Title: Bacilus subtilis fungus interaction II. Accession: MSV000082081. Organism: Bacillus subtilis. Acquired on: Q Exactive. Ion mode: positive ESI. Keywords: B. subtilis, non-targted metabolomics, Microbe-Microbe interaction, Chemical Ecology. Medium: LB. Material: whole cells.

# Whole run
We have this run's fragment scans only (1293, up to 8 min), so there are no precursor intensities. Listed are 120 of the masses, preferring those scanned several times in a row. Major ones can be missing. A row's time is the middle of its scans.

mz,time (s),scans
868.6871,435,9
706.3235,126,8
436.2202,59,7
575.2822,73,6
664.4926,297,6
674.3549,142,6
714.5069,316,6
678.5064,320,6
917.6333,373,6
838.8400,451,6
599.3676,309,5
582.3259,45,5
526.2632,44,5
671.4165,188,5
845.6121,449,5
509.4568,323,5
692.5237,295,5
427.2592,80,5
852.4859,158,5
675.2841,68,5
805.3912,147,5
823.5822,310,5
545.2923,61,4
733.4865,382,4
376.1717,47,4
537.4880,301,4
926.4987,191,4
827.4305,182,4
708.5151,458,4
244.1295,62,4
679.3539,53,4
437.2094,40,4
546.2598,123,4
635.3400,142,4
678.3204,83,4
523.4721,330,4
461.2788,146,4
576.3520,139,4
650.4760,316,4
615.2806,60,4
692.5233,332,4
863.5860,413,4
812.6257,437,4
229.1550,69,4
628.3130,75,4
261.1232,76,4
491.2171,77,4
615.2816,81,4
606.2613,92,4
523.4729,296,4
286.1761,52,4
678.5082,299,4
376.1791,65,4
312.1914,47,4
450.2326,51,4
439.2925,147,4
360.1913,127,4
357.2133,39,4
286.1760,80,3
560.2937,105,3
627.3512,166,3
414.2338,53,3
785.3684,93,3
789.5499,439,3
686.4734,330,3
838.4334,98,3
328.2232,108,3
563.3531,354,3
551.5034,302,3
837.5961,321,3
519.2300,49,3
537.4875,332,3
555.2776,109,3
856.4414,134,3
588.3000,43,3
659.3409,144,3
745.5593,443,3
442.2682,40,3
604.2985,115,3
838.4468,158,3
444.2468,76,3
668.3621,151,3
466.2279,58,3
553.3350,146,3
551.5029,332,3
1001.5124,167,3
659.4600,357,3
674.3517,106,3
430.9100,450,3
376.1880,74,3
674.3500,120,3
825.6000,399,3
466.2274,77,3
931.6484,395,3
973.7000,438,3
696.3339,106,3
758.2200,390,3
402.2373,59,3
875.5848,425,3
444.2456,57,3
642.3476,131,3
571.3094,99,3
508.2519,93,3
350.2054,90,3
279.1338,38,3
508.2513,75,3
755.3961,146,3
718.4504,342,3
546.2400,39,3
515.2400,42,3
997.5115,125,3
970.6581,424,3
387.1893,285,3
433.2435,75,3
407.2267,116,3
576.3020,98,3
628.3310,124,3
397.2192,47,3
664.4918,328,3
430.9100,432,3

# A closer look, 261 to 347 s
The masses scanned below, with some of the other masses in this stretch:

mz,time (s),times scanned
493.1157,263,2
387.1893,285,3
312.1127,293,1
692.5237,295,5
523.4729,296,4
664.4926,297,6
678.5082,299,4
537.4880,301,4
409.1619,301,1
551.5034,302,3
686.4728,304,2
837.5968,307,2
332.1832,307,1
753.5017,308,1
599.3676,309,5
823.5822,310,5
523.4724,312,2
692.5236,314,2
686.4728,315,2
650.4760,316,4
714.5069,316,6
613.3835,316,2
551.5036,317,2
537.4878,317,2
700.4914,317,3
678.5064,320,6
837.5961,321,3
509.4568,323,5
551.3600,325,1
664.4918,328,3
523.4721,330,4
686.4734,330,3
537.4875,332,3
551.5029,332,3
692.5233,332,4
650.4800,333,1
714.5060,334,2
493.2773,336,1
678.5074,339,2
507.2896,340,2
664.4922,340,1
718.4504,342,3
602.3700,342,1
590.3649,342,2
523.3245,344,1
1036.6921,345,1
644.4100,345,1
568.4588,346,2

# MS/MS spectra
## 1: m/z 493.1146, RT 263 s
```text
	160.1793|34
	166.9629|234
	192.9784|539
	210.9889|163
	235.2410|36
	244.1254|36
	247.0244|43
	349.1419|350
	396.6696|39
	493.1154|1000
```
Formula candidates: C21H26NaO10S+ 0.37.

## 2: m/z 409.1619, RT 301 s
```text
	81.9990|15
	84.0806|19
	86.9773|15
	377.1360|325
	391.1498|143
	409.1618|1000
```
Ion formula probably C22H26NaO6+.
Possible structures for C22H26O6 [M+Na]+ (probability):
ganotheaecolumol H, COC1(c2cc(O)ccc2O)C=C(CCC=C(C)CCC=C(C)C=O)C(=O)O1, p=0.14
something else, p=0.86
Peak assignments:
m/z 409.1618 C22H26NaO6+ precursor
m/z 391.1498 C22H24NaO5+ loss of H2O
m/z 377.1360 C21H22NaO5+ loss of CH4O

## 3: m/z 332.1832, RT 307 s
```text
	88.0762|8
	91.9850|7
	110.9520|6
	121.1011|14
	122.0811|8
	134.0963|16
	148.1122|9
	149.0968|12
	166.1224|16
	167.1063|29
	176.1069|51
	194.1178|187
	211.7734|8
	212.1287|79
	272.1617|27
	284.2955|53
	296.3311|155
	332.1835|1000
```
Precursor loses C2H4O2 to 272.1617. Small ions: 149.0968 C10H13O+, 148.1122 C10H14N+, 134.0963 C9H12N+, 121.1011 C9H13+.

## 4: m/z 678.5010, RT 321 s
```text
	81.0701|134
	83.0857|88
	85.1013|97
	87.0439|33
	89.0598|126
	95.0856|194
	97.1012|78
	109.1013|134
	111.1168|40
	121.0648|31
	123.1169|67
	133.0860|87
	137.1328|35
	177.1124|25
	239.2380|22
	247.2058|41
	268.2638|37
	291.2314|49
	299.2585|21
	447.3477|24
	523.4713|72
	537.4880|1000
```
Small ions: 123.1169 C9H15+, 109.1013 C8H13+, 97.1012 C7H13+, 95.0856 C7H11+, 89.0598 C4H9O2+, 85.1013 C6H13+, 83.0857 C6H11+, 81.0701 C6H9+. Formula candidates: C36H72NO8S+ 0.10.

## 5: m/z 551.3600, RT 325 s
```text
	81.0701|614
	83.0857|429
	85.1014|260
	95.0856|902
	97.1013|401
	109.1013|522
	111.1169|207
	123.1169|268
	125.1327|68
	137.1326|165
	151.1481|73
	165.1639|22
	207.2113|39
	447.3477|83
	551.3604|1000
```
Small ions: 151.1481 C11H19+, 137.1326 C10H17+, 125.1327 C9H17+, 123.1169 C9H15+, 111.1169 C8H15+, 109.1013 C8H13+, 97.1013 C7H13+, 95.0856 C7H11+, 85.1014 C6H13+, 83.0857 C6H11+, 81.0701 C6H9+. Formula candidates: C31H51O8+ 0.37.

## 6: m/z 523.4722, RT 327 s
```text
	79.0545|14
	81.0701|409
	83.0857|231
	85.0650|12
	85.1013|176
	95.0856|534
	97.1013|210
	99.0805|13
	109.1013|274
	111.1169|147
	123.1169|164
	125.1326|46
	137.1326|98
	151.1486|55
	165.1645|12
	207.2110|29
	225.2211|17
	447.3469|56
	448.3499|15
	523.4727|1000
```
Ion formula probably C33H63O4+.
Peak assignments:
m/z 523.4727 C33H63O4+ precursor
m/z 207.2110 C15H27+
m/z 151.1486 C11H19+
m/z 137.1326 C10H17+
m/z 125.1326 C9H17+
m/z 123.1169 C9H15+
m/z 111.1169 C8H15+
m/z 109.1013 C8H13+
m/z 97.1013 C7H13+
m/z 95.0856 C7H11+
m/z 85.1013 C6H13+
m/z 83.0857 C6H11+
m/z 81.0701 C6H9+

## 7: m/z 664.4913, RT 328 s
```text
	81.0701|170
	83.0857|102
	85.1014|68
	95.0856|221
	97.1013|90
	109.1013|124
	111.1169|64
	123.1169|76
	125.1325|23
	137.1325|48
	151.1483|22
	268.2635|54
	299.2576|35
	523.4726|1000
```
Level 3: PE 30:0 | C35H70NO8P | [M+H]+.
Peak assignments:
m/z 523.4726 C33H63O4+
m/z 268.2635 C17H34NO+
m/z 137.1325 C10H17+
m/z 123.1169 C9H15+
m/z 111.1169 C8H15+
m/z 109.1013 C8H13+
m/z 97.1013 C7H13+
m/z 95.0856 C7H11+
m/z 85.1014 C6H13+
m/z 83.0857 C6H11+
m/z 81.0701 C6H9+

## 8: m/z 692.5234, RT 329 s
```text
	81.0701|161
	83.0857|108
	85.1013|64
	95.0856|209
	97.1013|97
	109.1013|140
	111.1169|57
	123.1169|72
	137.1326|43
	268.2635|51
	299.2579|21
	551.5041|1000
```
phosphatidylethanolamine; PE 32:0; C37H74NO8P; [M+H]+.
Peak assignments:
m/z 551.5041 C35H67O4+
m/z 268.2635 C17H34NO+
m/z 137.1326 C10H17+
m/z 123.1169 C9H15+
m/z 111.1169 C8H15+
m/z 109.1013 C8H13+
m/z 97.1013 C7H13+
m/z 95.0856 C7H11+
m/z 85.1013 C6H13+
m/z 83.0857 C6H11+
m/z 81.0701 C6H9+

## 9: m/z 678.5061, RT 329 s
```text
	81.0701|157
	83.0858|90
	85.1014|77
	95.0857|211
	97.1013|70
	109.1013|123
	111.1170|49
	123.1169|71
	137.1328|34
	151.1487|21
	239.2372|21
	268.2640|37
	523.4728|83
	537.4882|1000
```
Level 3: PE 31:0 | C36H72NO8P | [M+H]+.
Peak assignments:
m/z 537.4882 C34H65O4+
m/z 523.4728 C33H63O4+
m/z 123.1169 C9H15+
m/z 111.1170 C8H15+
m/z 109.1013 C8H13+
m/z 97.1013 C7H13+
m/z 95.0857 C7H11+
m/z 85.1014 C6H13+
m/z 83.0858 C6H11+
m/z 81.0701 C6H9+

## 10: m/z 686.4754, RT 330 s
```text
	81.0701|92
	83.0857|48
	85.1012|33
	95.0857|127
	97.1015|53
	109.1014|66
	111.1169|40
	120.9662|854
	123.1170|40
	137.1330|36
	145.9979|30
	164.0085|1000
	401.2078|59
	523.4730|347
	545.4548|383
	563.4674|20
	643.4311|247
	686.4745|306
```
Elutes with scan 7, and the two masses fit one molecule, C35H70NO8P, as [M+H]+ there and [M+Na]+ here. So this ion is probably C35H70NNaO8P+.
Peak assignments:
m/z 686.4745 C35H70NNaO8P+ precursor
m/z 643.4311 C33H65NaO8P+ loss of C2H5N
m/z 545.4548 C33H62NaO4+
m/z 401.2078 C18H35NaO6P+
m/z 164.0085 C2H8NNaO4P+
m/z 123.1170 C9H15+
m/z 111.1169 C8H15+
m/z 109.1014 C8H13+
m/z 97.1015 C7H13+
m/z 95.0857 C7H11+
m/z 83.0857 C6H11+
m/z 81.0701 C6H9+

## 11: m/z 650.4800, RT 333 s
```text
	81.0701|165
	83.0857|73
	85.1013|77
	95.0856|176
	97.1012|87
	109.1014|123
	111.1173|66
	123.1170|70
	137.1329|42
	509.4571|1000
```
Level 3: PE 29:0 | C34H68NO8P | [M+H]+. Only the total of carbons and double bonds is known.
Peak assignments:
m/z 509.4571 C32H61O4+
m/z 137.1329 C10H17+
m/z 123.1170 C9H15+
m/z 111.1173 C8H15+
m/z 109.1014 C8H13+
m/z 97.1012 C7H13+
m/z 95.0856 C7H11+
m/z 85.1013 C6H13+
m/z 83.0857 C6H11+
m/z 81.0701 C6H9+

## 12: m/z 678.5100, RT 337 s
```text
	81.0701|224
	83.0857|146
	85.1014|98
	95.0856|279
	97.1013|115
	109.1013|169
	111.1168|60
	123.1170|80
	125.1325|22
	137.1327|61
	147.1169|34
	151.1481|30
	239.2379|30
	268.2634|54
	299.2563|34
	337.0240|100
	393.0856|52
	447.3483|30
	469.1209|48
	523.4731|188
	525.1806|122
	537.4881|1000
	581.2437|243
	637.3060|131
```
phosphatidylethanolamine; PE 31:0; C36H72NO8P; [M+H]+.
Peak assignments:
m/z 537.4881 C34H65O4+
m/z 523.4731 C33H63O4+
m/z 268.2634 C17H34NO+
m/z 137.1327 C10H17+
m/z 123.1170 C9H15+
m/z 111.1168 C8H15+
m/z 109.1013 C8H13+
m/z 97.1013 C7H13+
m/z 95.0856 C7H11+
m/z 85.1014 C6H13+
m/z 83.0857 C6H11+
m/z 81.0701 C6H9+

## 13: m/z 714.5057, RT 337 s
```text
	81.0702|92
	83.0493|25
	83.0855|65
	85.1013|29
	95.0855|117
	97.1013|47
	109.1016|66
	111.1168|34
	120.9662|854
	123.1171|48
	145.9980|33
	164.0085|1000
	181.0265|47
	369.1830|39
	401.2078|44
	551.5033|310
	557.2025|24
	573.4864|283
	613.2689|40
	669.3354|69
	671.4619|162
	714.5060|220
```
Elutes with scan 8, and together they fit one molecule, C37H74NO8P, as [M+H]+ there and [M+Na]+ here. That would make the ion C37H74NNaO8P+.
Peak assignments:
m/z 714.5060 C37H74NNaO8P+ precursor
m/z 671.4619 C35H69NaO8P+ loss of C2H5N
m/z 573.4864 C35H66NaO4+
m/z 401.2078 C18H35NaO6P+
m/z 164.0085 C2H8NNaO4P+
m/z 123.1171 C9H15+
m/z 109.1016 C8H13+
m/z 97.1013 C7H13+
m/z 95.0855 C7H11+
m/z 83.0855 C6H11+
m/z 81.0702 C6H9+

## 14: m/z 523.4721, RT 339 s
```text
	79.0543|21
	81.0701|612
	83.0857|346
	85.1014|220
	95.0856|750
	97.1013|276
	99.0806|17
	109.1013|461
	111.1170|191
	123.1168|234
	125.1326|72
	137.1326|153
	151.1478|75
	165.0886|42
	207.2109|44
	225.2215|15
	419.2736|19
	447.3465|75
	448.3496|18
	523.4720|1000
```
Ion formula probably C33H63O4+.
Peak assignments:
m/z 523.4720 C33H63O4+ precursor
m/z 207.2109 C15H27+
m/z 151.1478 C11H19+
m/z 137.1326 C10H17+
m/z 125.1326 C9H17+
m/z 123.1168 C9H15+
m/z 111.1170 C8H15+
m/z 109.1013 C8H13+
m/z 97.1013 C7H13+
m/z 95.0856 C7H11+
m/z 85.1014 C6H13+
m/z 83.0857 C6H11+
m/z 81.0701 C6H9+

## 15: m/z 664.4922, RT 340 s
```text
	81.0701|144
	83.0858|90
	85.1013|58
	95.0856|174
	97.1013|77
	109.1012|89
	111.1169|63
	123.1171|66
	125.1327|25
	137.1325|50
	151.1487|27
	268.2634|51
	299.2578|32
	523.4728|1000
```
PE 30:0, C35H70NO8P, [M+H]+; phosphatidylethanolamine by its class-specific fragments.
Peak assignments:
m/z 523.4728 C33H63O4+
m/z 268.2634 C17H34NO+
m/z 137.1325 C10H17+
m/z 123.1171 C9H15+
m/z 111.1169 C8H15+
m/z 109.1012 C8H13+
m/z 97.1013 C7H13+
m/z 95.0856 C7H11+
m/z 85.1013 C6H13+
m/z 83.0858 C6H11+
m/z 81.0701 C6H9+

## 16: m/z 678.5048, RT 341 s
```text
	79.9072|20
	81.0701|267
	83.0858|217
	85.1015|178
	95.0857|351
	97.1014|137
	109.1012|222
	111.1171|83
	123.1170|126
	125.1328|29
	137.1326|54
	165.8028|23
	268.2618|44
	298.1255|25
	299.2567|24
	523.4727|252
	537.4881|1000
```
Fragments are those of a phosphatidylethanolamine. Mass fits PE 31:0, C36H72NO8P, as [M+H]+.
Peak assignments:
m/z 537.4881 C34H65O4+
m/z 523.4727 C33H63O4+
m/z 137.1326 C10H17+
m/z 123.1170 C9H15+
m/z 111.1171 C8H15+
m/z 109.1012 C8H13+
m/z 97.1014 C7H13+
m/z 95.0857 C7H11+
m/z 85.1015 C6H13+
m/z 83.0858 C6H11+
m/z 81.0701 C6H9+

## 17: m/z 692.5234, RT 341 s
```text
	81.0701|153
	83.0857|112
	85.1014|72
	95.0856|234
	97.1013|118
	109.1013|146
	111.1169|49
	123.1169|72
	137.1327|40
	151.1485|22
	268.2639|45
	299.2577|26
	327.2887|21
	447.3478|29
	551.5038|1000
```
Lipid: PE 32:0 (C37H74NO8P, [M+H]+).
Peak assignments:
m/z 551.5038 C35H67O4+
m/z 268.2639 C17H34NO+
m/z 137.1327 C10H17+
m/z 123.1169 C9H15+
m/z 111.1169 C8H15+
m/z 109.1013 C8H13+
m/z 97.1013 C7H13+
m/z 95.0856 C7H11+
m/z 85.1014 C6H13+
m/z 83.0857 C6H11+
m/z 81.0701 C6H9+

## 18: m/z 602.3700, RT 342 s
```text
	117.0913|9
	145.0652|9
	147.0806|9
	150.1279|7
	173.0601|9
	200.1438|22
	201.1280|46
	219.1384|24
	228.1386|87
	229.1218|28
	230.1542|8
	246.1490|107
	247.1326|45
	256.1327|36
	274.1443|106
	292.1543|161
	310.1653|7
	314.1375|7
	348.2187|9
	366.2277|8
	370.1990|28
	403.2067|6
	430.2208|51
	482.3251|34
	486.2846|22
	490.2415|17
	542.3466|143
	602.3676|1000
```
Precursor loses C2H4O2 to 542.3466. Formula candidates: C34H52NO8+ 0.34.

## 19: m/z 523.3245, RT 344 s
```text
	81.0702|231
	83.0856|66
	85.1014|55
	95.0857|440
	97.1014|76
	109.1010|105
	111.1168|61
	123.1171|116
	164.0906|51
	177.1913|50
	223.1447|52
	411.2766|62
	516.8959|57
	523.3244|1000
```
Small ions: 123.1171 C9H15+, 111.1168 C8H15+, 109.1010 C8H13+, 97.1014 C7H13+, 95.0857 C7H11+, 85.1014 C6H13+, 83.0856 C6H11+, 81.0702 C6H9+. Formula candidates: C27H48NaO8+ 0.25; C24H47N2O10+ 0.10.

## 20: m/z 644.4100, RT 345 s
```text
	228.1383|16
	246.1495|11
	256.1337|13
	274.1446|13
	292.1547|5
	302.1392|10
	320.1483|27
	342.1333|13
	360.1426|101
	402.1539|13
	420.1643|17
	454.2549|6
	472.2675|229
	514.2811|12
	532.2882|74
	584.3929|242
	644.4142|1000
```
Formula candidates: C35H59NNaO8+ 0.11.

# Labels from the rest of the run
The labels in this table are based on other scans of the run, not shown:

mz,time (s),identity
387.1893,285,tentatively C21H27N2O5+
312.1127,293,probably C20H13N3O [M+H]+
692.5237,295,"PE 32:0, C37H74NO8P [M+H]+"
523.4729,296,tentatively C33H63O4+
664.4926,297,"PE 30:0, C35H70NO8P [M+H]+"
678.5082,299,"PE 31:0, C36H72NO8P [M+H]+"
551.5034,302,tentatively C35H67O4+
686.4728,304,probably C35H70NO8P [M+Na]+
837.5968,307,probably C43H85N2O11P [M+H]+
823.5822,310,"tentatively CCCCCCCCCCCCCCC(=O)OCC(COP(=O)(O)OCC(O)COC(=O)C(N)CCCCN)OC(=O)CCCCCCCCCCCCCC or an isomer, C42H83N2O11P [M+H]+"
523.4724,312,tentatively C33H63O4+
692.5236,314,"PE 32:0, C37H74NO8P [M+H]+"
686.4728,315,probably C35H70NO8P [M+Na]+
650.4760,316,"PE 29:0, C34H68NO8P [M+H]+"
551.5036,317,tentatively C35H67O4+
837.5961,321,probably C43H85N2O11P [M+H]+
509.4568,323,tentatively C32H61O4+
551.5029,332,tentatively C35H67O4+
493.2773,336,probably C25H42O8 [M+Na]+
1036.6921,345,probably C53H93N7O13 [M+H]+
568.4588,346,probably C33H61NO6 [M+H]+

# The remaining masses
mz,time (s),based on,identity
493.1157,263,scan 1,unknown
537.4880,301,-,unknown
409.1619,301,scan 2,tentatively C22H26NaO6+
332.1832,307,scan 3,unknown
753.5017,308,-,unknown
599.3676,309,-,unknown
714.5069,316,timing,probably [M+Na]+ of the molecule that gives 692.5236 (PE 32:0)
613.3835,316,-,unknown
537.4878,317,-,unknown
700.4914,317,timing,probably [M+Na]+ of the molecule that gives 678.5064 (PE 31:0)
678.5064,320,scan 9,"PE 31:0, C36H72NO8P [M+H]+"
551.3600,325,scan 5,unknown
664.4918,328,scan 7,"PE 30:0, C35H70NO8P [M+H]+"
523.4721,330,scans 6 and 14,tentatively C33H63O4+
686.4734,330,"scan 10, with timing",probably [M+Na]+ of the molecule that gives 664.4918 (PE 30:0)
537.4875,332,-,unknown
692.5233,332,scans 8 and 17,"PE 32:0, C37H74NO8P [M+H]+"
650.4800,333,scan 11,"PE 29:0, C34H68NO8P [M+H]+"
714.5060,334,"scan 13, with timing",probably [M+Na]+ of the molecule that gives 692.5233 (PE 32:0)
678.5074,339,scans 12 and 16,"PE 31:0, C36H72NO8P [M+H]+"
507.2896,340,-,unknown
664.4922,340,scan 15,"PE 30:0, C35H70NO8P [M+H]+"
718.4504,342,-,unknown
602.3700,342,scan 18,unknown
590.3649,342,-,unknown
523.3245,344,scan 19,unknown
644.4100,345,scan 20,unknown

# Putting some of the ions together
- At 314 s, 2 masses probably come from one molecule, PE 32:0 (C37H74NO8P): 692.5236 [M+H]+ and 714.5069 [M+Na]+.
- At 320 s, 2 masses probably come from one molecule, PE 31:0 (C36H72NO8P): 678.5064 [M+H]+ and 700.4914 [M+Na]+.
- At 328 s, 2 masses probably come from one molecule, PE 30:0 (C35H70NO8P): 664.4918 [M+H]+ and 686.4734 [M+Na]+.
- At 332 s, 2 masses probably come from one molecule, PE 32:0 (C37H74NO8P): 692.5233 [M+H]+ and 714.5060 [M+Na]+.